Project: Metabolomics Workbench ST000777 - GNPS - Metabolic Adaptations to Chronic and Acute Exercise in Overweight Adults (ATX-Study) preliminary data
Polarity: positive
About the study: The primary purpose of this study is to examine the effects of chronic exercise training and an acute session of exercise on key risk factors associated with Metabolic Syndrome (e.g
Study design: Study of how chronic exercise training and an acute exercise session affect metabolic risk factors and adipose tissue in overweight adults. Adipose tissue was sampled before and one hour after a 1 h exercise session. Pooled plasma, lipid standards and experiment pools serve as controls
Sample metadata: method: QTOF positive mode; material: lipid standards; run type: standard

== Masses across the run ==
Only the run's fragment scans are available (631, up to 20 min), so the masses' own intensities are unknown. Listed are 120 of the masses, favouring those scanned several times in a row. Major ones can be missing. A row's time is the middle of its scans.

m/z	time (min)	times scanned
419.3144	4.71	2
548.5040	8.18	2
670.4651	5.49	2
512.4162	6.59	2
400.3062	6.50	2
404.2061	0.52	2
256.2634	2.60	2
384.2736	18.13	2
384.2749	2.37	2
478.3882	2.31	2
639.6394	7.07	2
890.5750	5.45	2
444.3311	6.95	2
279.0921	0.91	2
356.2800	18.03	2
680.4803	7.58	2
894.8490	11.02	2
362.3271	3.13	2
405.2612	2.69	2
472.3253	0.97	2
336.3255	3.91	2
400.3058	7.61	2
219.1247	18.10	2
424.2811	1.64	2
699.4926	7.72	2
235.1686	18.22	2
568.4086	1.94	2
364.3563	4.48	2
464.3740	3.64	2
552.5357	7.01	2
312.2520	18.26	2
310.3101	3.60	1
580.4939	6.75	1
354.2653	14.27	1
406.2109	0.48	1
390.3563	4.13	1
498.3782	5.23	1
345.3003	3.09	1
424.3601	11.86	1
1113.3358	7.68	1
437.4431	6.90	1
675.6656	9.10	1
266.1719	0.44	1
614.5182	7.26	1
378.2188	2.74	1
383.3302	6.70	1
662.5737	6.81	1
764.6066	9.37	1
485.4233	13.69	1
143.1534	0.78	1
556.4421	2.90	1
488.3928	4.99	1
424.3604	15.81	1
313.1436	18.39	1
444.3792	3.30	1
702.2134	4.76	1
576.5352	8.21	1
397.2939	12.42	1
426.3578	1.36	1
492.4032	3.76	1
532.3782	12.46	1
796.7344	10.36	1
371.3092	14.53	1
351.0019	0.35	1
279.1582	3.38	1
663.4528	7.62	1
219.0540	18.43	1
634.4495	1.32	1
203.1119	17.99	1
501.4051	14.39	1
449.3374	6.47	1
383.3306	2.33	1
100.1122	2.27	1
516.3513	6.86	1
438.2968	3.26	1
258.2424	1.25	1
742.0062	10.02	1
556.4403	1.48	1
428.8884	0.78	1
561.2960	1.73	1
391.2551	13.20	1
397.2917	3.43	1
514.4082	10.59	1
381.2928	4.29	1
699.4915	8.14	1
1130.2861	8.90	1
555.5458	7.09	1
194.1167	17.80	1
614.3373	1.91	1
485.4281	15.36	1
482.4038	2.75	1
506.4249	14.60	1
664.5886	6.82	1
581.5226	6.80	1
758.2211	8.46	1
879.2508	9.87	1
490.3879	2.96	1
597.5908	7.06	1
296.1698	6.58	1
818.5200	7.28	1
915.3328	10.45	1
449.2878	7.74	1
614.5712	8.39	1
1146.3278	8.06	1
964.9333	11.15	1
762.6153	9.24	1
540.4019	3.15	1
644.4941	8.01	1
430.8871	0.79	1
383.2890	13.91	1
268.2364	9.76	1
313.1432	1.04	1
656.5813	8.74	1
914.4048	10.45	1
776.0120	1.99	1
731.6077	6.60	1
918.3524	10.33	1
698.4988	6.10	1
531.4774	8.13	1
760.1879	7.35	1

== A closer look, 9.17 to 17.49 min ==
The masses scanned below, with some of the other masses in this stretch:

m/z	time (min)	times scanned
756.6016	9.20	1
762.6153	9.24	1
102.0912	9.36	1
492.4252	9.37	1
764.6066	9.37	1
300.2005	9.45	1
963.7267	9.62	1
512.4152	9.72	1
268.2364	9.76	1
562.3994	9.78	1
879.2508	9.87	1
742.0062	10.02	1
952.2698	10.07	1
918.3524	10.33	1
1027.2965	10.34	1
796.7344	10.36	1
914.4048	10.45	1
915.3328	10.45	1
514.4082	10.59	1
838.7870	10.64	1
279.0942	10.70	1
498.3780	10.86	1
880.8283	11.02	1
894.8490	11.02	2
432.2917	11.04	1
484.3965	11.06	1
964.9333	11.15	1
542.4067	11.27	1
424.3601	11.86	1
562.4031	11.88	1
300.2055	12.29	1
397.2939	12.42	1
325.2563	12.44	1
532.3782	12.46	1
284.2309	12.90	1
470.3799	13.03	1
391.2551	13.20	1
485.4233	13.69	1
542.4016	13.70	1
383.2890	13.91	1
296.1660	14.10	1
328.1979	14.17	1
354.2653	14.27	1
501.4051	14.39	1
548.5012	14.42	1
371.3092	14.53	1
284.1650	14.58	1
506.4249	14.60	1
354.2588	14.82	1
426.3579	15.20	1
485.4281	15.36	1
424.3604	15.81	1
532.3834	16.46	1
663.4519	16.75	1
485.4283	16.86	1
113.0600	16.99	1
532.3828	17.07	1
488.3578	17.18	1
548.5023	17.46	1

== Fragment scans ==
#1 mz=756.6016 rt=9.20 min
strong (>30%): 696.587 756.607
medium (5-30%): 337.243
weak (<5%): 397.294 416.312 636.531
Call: Candidate ion formulas, none certain: C43H82NO9+ 0.13. Precursor loses C2H4O2 to 696.587.

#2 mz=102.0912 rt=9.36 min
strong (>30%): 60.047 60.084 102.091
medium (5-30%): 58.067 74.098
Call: Best ion formula, uncertain: C5H12NO+.

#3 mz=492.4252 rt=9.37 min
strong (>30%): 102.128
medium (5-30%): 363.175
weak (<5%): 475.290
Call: Candidate ion formulas, none certain: C27H58NO6+ 0.51. Low-mass fragments fit 102.128 C6H16N+.

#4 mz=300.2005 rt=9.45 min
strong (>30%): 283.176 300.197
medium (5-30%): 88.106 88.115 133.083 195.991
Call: Precursor loses NH3 to 283.176.

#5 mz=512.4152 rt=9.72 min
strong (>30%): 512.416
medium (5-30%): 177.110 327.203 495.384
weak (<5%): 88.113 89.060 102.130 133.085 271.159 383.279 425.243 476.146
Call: Best ion formula, uncertain: C26H58NO8+. This spectrum alone may not be enough to confirm it.
Ranked candidates for C26H54O8 [M+NH4]+: Dodecylheptaglycol, CCCCCCCCCCCCOCCOCCOCCOCCOCCOCCOCCO, p=33% | other, p=67%
Peak formulas, by exact mass: 512.416 C26H58NO8+ (precursor) | 327.203 C14H31O8+ loss of C12H27N | 133.085 C6H13O3+ | 89.060 C4H9O2+

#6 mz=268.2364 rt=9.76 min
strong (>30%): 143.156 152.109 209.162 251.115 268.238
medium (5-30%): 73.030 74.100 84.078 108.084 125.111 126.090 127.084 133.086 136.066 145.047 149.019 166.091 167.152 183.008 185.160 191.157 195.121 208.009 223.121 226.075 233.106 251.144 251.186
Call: Precursor loses C3H9N to 209.162. Low-mass fragments fit 143.156 C8H19N2+.

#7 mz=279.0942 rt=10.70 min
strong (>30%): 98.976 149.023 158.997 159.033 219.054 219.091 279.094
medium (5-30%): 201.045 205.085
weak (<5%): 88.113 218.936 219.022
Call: Reads as metal adduct ion.

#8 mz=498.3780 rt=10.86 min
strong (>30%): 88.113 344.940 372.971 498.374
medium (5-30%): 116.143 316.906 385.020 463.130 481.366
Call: Low-mass fragments fit 116.143 C7H18N+, 88.113 C5H14N+.

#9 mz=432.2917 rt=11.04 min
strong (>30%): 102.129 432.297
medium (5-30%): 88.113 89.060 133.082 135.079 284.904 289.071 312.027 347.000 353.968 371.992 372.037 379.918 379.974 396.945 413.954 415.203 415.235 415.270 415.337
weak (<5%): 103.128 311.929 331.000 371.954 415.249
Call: Low-mass fragments fit 102.129 C6H16N+, 89.060 C4H9O2+, 88.113 C5H14N+.

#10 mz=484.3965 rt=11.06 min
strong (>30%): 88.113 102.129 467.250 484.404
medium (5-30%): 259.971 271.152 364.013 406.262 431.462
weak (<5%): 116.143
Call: Low-mass fragments fit 116.143 C7H18N+, 102.129 C6H16N+, 88.113 C5H14N+.

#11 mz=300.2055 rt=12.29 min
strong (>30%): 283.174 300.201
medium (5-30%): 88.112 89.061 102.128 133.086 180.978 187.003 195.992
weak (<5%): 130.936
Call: Low-mass fragments fit 102.128 C6H16N+, 88.112 C5H14N+.

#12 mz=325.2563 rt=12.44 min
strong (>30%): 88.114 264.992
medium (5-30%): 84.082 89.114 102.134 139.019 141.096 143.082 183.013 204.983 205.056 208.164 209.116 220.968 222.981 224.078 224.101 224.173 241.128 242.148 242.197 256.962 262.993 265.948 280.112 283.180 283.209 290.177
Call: Precursor loses C3H6 to 283.209. Low-mass fragments fit 84.082 C5H10N+.

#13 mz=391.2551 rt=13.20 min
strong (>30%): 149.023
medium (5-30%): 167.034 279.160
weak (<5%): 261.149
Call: Candidate ion formulas, none certain: C22H35N2O4+ 0.10.

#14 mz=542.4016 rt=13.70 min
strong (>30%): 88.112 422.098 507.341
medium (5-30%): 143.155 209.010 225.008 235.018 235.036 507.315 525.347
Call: Low-mass fragments fit 143.155 C8H19N2+, 88.112 C5H14N+.

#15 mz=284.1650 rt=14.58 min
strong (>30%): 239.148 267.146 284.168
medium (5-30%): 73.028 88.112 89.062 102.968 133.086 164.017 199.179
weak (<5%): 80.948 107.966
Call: Low-mass fragments fit 88.112 C5H14N+, 73.028 C3H5O2+.

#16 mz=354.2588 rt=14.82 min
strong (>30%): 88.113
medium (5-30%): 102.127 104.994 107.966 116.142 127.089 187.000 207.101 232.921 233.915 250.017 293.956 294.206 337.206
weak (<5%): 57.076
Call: Low-mass fragments fit 102.127 C6H16N+, 88.113 C5H14N+.

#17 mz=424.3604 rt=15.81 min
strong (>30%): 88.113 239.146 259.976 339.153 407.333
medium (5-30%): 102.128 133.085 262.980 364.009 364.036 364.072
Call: Precursor loses NH3 to 407.333. Low-mass fragments fit 102.128 C6H16N+, 88.113 C5H14N+.

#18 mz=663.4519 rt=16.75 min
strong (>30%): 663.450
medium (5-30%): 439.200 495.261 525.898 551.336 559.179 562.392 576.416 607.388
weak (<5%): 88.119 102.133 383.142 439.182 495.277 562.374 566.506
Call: Best ion formula, uncertain: C42H64O4P+. This spectrum alone may not be enough to confirm it.

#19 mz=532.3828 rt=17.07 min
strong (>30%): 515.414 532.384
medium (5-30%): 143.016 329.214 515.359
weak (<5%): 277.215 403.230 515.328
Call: Best ion formula, uncertain: C28H54NO8+.

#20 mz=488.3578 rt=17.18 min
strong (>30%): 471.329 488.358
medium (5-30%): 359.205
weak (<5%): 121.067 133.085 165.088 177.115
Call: [M+NH4]+ of C26H46O7; a weak lead is CC(C)(C)CC(C)(C)c1ccc(OCCOCCOCCOCCOCCOCCO)cc1 or something close to it. Class: Benzene and substituted derivatives.
Ranked candidates for C26H46O7 [M+NH4]+: CC(C)(C)CC(C)(C)c1ccc(OCCOCCOCCOCCOCCOCCO)cc1, p=45% | other, p=55%
Peak formulas, by exact mass: 488.358 C26H50NO7+ (precursor) | 471.329 C26H47O7+ loss of NH3 | 359.205 C18H31O7+ loss of C8H19N

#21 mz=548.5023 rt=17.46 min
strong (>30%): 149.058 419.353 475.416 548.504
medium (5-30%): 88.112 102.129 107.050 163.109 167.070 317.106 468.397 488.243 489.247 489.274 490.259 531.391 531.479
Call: Precursor loses NH3 to 531.479. Low-mass fragments fit 88.112 C5H14N+.

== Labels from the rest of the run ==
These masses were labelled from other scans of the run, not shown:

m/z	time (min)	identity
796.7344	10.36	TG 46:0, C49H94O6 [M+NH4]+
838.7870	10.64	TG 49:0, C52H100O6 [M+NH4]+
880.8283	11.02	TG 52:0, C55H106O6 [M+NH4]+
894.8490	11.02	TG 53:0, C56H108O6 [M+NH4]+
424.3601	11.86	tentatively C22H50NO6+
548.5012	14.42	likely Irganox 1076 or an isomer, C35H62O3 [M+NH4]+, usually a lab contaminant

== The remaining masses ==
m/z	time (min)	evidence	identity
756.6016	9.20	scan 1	unlabelled
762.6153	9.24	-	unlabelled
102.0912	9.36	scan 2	tentatively C5H12NO+
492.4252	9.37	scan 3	unlabelled
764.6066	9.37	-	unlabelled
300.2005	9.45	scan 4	unlabelled
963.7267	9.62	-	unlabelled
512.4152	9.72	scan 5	tentatively C26H58NO8+
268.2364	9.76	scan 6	unlabelled
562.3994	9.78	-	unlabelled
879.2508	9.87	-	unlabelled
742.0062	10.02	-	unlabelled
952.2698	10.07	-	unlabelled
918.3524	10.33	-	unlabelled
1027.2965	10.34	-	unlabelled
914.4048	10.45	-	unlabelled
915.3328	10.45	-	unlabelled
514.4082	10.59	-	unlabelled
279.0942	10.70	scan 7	probably a metal adduct ion
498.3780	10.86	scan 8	unlabelled
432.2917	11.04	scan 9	unlabelled
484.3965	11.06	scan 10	unlabelled
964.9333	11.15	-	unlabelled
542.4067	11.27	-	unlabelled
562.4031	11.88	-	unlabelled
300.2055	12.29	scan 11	unlabelled
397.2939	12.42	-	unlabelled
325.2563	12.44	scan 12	unlabelled
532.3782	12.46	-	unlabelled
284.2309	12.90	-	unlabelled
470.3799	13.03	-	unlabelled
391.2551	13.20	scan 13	unlabelled
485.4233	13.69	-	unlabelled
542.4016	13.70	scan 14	unlabelled
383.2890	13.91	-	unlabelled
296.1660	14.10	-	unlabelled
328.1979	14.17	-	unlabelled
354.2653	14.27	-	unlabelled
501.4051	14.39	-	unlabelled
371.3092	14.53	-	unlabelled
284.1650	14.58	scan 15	unlabelled
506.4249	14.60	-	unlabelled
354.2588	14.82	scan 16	unlabelled
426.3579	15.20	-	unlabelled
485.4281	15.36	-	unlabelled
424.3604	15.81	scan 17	unlabelled
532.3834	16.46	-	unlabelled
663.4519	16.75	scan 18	tentatively C42H64O4P+
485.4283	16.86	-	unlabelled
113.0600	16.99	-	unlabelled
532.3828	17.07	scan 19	tentatively C28H54NO8+
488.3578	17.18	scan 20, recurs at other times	tentatively CC(C)(C)CC(C)(C)c1ccc(OCCOCCOCCOCCOCCOCCO)cc1 or an isomer, C26H46O7 [M+NH4]+, usually a lab contaminant (perhaps background, or a peak's tail)
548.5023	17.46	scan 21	unlabelled